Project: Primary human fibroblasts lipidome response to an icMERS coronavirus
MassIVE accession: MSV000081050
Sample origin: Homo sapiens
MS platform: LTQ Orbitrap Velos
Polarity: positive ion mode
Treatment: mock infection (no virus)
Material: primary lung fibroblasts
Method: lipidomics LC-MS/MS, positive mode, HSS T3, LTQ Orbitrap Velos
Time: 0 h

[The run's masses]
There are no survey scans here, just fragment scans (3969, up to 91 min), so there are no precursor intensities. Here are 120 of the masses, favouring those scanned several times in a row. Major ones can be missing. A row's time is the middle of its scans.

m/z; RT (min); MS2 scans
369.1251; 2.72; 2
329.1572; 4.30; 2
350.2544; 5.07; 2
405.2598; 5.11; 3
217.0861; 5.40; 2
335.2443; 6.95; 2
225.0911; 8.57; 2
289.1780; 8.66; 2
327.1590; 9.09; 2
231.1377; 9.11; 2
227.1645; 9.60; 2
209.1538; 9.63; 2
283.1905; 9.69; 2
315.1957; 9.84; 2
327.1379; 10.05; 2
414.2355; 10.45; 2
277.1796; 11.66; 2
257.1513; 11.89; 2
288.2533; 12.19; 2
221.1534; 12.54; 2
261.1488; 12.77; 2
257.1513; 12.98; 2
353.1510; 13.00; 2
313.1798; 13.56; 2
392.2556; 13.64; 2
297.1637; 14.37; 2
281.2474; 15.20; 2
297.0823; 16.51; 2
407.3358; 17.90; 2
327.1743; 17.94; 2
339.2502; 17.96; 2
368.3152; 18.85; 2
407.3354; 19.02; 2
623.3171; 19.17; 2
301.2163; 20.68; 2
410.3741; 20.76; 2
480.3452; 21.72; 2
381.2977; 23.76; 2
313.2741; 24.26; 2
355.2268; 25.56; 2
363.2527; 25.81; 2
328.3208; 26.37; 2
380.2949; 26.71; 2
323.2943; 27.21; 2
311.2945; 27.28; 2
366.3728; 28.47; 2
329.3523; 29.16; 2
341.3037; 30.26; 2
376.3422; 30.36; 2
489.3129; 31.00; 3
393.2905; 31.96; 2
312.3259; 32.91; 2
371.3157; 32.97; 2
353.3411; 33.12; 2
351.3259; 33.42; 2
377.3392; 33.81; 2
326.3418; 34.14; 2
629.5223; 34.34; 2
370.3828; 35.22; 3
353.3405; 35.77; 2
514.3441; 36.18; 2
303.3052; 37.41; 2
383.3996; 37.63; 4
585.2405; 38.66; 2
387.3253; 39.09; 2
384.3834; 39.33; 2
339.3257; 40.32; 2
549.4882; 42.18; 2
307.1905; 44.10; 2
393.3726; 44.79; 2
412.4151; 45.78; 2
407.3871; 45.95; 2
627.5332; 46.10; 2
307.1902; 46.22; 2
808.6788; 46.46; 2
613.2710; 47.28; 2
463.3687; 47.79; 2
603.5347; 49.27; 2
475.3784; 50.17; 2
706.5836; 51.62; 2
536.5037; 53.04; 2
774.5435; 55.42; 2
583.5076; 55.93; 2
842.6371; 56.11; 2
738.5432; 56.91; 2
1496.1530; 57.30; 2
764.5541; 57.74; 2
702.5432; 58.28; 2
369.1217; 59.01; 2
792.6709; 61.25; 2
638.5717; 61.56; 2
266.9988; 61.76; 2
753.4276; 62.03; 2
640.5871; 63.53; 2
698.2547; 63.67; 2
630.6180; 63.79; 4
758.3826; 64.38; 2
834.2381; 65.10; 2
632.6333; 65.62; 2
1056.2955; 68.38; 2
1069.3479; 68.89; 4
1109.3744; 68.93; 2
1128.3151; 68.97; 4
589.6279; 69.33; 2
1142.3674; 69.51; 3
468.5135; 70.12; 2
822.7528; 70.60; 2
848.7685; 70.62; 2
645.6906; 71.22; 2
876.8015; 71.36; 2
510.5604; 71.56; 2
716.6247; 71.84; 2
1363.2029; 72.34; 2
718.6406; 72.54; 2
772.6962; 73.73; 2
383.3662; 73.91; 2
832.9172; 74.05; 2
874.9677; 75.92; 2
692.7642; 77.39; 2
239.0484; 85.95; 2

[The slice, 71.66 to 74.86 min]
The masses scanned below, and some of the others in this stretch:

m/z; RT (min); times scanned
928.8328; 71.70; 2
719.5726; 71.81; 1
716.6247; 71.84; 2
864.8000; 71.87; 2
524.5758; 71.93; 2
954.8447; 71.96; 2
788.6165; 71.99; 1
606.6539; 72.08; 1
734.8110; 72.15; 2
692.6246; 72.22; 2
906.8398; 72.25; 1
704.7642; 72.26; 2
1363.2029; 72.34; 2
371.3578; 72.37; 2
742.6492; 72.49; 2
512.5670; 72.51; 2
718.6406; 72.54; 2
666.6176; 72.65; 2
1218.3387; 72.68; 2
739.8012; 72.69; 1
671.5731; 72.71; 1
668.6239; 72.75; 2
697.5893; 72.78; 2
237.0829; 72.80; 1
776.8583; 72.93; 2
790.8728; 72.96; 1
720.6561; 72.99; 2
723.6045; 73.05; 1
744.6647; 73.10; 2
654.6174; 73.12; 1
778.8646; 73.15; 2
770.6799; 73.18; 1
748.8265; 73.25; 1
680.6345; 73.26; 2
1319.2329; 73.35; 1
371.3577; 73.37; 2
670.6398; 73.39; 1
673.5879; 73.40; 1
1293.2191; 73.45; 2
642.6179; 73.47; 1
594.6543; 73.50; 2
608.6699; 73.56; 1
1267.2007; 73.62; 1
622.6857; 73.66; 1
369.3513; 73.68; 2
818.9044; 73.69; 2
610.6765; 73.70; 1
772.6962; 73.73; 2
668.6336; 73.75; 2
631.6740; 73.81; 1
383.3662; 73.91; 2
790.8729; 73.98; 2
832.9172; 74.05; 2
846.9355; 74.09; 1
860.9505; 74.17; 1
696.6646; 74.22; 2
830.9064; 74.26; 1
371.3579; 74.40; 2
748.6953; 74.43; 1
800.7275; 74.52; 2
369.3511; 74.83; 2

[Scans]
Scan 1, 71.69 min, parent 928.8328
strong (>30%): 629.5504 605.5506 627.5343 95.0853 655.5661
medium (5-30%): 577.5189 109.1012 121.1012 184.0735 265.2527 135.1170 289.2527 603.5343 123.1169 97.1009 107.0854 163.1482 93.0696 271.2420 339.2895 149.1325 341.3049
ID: Lipid: TG 56:4 (C59H106O6, [M+NH4]+). Sum composition; the individual chains are not resolved.
Peaks:
- 93.0696: C7H9+
- 95.0853: C7H11+
- 97.1009: C7H13+
- 107.0854: C8H11+
- 109.1012: C8H13+
- 121.1012: C9H13+
- 123.1169: C9H15+
- 135.1170: C10H15+
- 149.1325: C11H17+
- 163.1482: C12H19+
- 265.2527: C18H33O+
- 271.2420: C20H31+
- 289.2527: C20H33O+
- 339.2895: C21H39O3+
- 341.3049: C21H41O3+
- 577.5189: C37H69O4+
- 603.5343: C39H71O4+
- 605.5506: C39H73O4+
- 627.5343: C41H71O4+
- 629.5504: C41H73O4+
- 655.5661: C43H75O4+

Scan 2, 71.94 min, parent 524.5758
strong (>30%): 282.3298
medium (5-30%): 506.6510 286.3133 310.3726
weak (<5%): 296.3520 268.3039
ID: Ion formula C35H74NO+; adduct and structure open. A better scan would help confirm this.

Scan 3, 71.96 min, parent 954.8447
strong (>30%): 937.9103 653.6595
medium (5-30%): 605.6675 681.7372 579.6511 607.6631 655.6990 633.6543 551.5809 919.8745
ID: Best ion formula, uncertain: C61H112NO6+. A better scan would help confirm this.

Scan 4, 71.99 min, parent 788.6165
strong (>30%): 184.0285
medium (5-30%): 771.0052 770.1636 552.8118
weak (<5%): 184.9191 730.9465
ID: Best ion formula, uncertain: C44H87NO8P+. Class: Glycerophospholipids.
Peaks:
- 184.0285: C8H9O3P+•

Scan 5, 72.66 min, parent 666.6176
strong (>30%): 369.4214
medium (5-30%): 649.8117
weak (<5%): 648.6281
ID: Ion formula C45H80NO2+; adduct and structure open. A better scan would help confirm this. Some main peaks are unassigned, so the spectrum may be mixed.

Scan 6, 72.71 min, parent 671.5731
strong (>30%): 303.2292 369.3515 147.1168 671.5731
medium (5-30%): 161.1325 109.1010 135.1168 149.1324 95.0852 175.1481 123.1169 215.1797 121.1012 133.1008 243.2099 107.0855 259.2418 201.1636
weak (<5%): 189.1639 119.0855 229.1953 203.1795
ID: Tentatively the lipid CE 18:2 (C45H76O2, [M+Na]+).
Peaks:
- 95.0852: C7H11+
- 107.0855: C8H11+
- 109.1010: C8H13+
- 119.0855: C9H11+
- 121.1012: C9H13+
- 123.1169: C9H15+
- 133.1008: C10H13+
- 135.1168: C10H15+
- 147.1168: C11H15+
- 149.1324: C11H17+
- 161.1325: C12H17+
- 175.1481: C13H19+
- 189.1639: C14H21+
- 201.1636: C15H21+
- 203.1795: C15H23+
- 215.1797: C16H23+
- 229.1953: C17H25+
- 243.2099: C18H27+
- 259.2418: C19H31+
- 303.2292: C18H32NaO2+
- 369.3515: C27H45+
- 671.5731: C45H76NaO2+ (precursor)

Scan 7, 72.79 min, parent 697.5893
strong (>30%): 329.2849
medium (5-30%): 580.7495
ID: C47H78NaO2+; most likely C47H78O2 as [M+Na]+. No structure assigned. Class: Steroids and steroid derivatives. A better scan would help confirm this.
Peaks:
- 329.2849: C23H37O+

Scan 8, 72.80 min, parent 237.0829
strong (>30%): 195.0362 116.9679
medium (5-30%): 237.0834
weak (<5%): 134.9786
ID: Likely inorganic or metal-containing ion.

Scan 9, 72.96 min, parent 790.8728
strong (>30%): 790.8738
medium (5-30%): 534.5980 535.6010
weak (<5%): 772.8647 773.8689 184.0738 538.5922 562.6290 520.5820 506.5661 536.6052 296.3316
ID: Tentatively N,N-dioctadecyloctadecan-1-amine oxide, CCCCCCCCCCCCCCCCCC[N+]([O-])(CCCCCCCCCCCCCCCCCC)CCCCCCCCCCCCCCCCCC or a related isomer (C54H111NO, [M+H]+).
Peaks:
- 296.3316: C20H42N+
- 506.5661: C35H72N+
- 520.5820: C36H74N+
- 534.5980: C37H76N+
- 538.5922: C36H76NO+
- 562.6290: C39H80N+
- 772.8647: C54H110N+ loss of H2O
- 790.8738: C54H112NO+ (precursor)

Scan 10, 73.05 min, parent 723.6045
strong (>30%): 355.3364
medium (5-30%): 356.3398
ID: Tentatively the lipid CE 22:4 (C49H80O2, [M+Na]+). A better scan would help confirm this.
Peaks:
- 355.3364: C26H43+

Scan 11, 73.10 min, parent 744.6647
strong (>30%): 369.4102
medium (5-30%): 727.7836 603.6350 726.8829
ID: Tentatively the lipid CE 24:5 (C51H82O2, [M+NH4]+). A better scan would help confirm this.
Peaks:
- 369.4102: C25H53O+

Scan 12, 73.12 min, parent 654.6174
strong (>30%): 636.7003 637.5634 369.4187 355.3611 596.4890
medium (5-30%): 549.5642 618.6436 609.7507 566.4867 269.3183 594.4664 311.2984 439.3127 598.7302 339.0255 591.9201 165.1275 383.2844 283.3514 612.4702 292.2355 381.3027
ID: Best ion formula, uncertain: C44H80NO2+. A better scan would help confirm this.

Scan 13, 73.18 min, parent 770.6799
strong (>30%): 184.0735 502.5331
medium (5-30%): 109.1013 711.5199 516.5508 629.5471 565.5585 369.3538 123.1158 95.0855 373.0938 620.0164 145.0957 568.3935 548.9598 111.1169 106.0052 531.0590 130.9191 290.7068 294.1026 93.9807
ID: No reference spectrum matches. No formula scored well. Fragments with one fitting formula: 111.1169 C8H15+, 109.1013 C8H13+, 95.0855 C7H11+.

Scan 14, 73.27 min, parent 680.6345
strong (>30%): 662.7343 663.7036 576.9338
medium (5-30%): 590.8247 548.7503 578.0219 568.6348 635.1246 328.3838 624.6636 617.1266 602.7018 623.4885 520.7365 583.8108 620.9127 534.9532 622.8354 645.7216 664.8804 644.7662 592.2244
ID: Likely inorganic or metal-containing ion.

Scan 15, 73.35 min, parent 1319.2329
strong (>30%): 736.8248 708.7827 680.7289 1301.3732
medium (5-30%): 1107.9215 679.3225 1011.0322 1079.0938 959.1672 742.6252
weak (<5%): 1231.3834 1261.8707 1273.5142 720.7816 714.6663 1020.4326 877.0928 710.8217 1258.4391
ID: Ion formula C90H160NO4+; adduct and structure open. Another ion of the same compound would help confirm this. Some main peaks are unassigned, so the spectrum may be mixed.

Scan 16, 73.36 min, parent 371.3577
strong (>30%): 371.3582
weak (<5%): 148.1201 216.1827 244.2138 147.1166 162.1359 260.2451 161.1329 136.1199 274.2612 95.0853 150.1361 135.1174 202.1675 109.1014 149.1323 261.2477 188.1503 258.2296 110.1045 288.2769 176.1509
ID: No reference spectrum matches. No formula scored well. Fragments with one fitting formula: 161.1329 C12H17+, 149.1323 C11H17+, 147.1166 C11H15+, 135.1174 C10H15+, 109.1014 C8H13+, 95.0853 C7H11+.

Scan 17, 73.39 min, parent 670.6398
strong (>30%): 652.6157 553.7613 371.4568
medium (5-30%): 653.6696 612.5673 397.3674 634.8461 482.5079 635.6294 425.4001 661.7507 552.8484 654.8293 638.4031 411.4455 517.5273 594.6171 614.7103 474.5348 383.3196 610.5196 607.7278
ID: Likely inorganic or metal-containing ion.

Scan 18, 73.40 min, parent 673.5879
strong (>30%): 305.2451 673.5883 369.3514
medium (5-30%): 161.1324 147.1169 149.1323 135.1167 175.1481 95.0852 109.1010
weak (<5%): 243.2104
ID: C45H78NaO2+; most likely C45H78O2 as [M+Na]+. No structure assigned. Class: Steroids and steroid derivatives.
Peaks:
- 95.0852: C7H11+
- 109.1010: C8H13+
- 135.1167: C10H15+
- 147.1169: C11H15+
- 149.1323: C11H17+
- 161.1324: C12H17+
- 175.1481: C13H19+
- 243.2104: C18H27+
- 305.2451: C18H34NaO2+
- 369.3514: C27H45+
- 673.5883: C45H78NaO2+ (precursor)

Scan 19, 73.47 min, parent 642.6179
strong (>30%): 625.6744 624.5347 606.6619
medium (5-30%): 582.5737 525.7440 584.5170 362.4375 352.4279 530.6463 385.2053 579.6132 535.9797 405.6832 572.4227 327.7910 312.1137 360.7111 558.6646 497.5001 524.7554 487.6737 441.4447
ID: Best ion formula, uncertain: C43H80NO2+.

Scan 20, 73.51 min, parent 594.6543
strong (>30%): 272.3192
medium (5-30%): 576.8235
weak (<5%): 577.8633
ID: Ion formula C40H84NO+; adduct and structure open. A better scan would help confirm this.

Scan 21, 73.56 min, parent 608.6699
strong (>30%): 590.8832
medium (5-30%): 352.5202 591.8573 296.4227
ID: Best ion formula, uncertain: C41H86NO+. A better scan would help confirm this.

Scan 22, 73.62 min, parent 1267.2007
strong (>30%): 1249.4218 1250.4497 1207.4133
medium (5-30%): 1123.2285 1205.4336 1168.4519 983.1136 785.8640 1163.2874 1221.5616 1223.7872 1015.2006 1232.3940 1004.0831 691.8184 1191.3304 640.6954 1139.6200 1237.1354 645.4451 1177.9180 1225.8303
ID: Best ion formula, uncertain: C86H156NO4+. Another ion of the same compound would help confirm this.

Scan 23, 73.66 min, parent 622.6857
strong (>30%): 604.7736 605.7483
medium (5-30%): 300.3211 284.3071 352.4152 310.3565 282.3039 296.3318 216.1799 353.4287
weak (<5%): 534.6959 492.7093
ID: Best ion formula, uncertain: C42H88NO+. A better scan would help confirm this.

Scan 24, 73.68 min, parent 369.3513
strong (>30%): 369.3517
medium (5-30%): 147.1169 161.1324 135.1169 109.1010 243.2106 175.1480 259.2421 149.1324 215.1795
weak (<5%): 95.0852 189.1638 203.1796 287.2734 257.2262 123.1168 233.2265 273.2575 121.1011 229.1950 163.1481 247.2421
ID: Ion formula C27H45+; adduct and structure open. Class: Steroids and steroid derivatives.
Peaks:
- 95.0852: C7H11+
- 109.1010: C8H13+
- 121.1011: C9H13+
- 123.1168: C9H15+
- 135.1169: C10H15+
- 147.1169: C11H15+
- 149.1324: C11H17+
- 161.1324: C12H17+
- 163.1481: C12H19+
- 175.1480: C13H19+
- 189.1638: C14H21+
- 203.1796: C15H23+
- 215.1795: C16H23+
- 229.1950: C17H25+
- 233.2265: C17H29+
- 243.2106: C18H27+
- 247.2421: C18H31+
- 257.2262: C19H29+
- 259.2421: C19H31+
- 273.2575: C20H33+ loss of C7H12
- 287.2734: C21H35+ loss of C6H10
- 369.3517: C27H45+ (precursor)

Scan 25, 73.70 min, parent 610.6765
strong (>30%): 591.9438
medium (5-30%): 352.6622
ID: Likely inorganic or metal-containing ion. A better scan would help confirm this.

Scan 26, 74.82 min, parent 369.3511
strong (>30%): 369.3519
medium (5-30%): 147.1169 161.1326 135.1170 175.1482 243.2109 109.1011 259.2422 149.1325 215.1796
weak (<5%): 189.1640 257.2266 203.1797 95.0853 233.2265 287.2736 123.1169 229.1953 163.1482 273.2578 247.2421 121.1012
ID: Ion formula C27H45+; adduct and structure open. Class: Steroids and steroid derivatives.
Peaks:
- 95.0853: C7H11+
- 109.1011: C8H13+
- 121.1012: C9H13+
- 123.1169: C9H15+
- 135.1170: C10H15+
- 147.1169: C11H15+
- 149.1325: C11H17+
- 161.1326: C12H17+
- 163.1482: C12H19+
- 175.1482: C13H19+
- 189.1640: C14H21+
- 203.1797: C15H23+
- 215.1796: C16H23+
- 229.1953: C17H25+
- 233.2265: C17H29+
- 243.2109: C18H27+
- 247.2421: C18H31+
- 257.2266: C19H29+
- 259.2422: C19H31+
- 273.2578: C20H33+ loss of C7H12
- 287.2736: C21H35+ loss of C6H10
- 369.3519: C27H45+ (precursor)

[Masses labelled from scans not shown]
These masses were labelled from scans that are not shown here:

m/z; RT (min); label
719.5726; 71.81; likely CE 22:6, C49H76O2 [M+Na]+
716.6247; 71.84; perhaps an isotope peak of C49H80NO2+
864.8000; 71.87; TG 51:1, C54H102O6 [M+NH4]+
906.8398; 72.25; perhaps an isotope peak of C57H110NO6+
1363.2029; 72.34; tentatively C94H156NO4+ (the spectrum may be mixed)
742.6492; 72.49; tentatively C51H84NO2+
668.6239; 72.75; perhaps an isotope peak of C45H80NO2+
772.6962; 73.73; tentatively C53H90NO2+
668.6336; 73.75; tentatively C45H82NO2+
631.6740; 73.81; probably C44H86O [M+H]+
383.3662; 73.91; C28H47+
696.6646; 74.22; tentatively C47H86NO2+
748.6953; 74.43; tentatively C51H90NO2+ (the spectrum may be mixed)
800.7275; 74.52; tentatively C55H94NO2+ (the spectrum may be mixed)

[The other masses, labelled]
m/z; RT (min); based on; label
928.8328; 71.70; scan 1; TG 56:4, C59H106O6 [M+NH4]+
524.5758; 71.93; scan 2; probably C35H74NO+
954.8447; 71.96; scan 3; tentatively C61H112NO6+
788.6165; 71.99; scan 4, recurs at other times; tentatively C44H87NO8P+ (perhaps background, or a peak's tail)
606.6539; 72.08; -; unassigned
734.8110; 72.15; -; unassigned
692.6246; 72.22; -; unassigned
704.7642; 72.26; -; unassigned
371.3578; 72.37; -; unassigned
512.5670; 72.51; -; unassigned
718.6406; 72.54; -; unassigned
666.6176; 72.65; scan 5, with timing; probably [M+NH4]+ of the molecule that gives 671.5731 (tentatively CE 18:2)
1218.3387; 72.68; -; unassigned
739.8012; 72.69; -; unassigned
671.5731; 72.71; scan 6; tentatively CE 18:2, C45H76O2 [M+Na]+
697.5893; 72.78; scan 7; probably C47H78O2 [M+Na]+
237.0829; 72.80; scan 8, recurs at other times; probably an inorganic or metal-containing ion (perhaps background, or a peak's tail)
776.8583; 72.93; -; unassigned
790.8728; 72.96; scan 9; tentatively N,N-dioctadecyloctadecan-1-amine oxide or an isomer, C54H111NO [M+H]+, usually a lab contaminant
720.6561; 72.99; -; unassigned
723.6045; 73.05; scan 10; tentatively CE 22:4, C49H80O2 [M+Na]+
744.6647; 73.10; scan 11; tentatively CE 24:5, C51H82O2 [M+NH4]+
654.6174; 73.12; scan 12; tentatively C44H80NO2+
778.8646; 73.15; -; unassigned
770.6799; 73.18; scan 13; unassigned
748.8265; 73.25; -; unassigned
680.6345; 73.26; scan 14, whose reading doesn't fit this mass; unassigned
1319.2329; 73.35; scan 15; probably C90H160NO4+ (the spectrum may be mixed)
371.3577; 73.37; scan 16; unassigned
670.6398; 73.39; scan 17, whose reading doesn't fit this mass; unassigned
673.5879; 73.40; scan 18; probably C45H78O2 [M+Na]+
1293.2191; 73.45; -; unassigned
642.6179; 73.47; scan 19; tentatively C43H80NO2+
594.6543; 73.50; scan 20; probably C40H84NO+
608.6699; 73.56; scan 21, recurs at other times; tentatively C41H86NO+ (perhaps background, or a peak's tail)
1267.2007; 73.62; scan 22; tentatively C86H156NO4+
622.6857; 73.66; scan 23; tentatively C42H88NO+
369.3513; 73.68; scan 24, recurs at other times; C27H45+ (perhaps background, or a peak's tail)
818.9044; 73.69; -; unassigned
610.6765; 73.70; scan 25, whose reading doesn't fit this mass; unassigned
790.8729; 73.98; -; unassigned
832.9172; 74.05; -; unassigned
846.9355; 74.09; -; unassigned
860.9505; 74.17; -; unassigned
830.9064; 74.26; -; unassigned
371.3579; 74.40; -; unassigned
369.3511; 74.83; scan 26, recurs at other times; C27H45+ (perhaps background, or a peak's tail)

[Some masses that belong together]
- At 72.71 min, 2 masses probably come from one molecule, tentatively CE 18:2 (C45H76O2): 671.5731 [M+Na]+ and 666.6176 [M+NH4]+.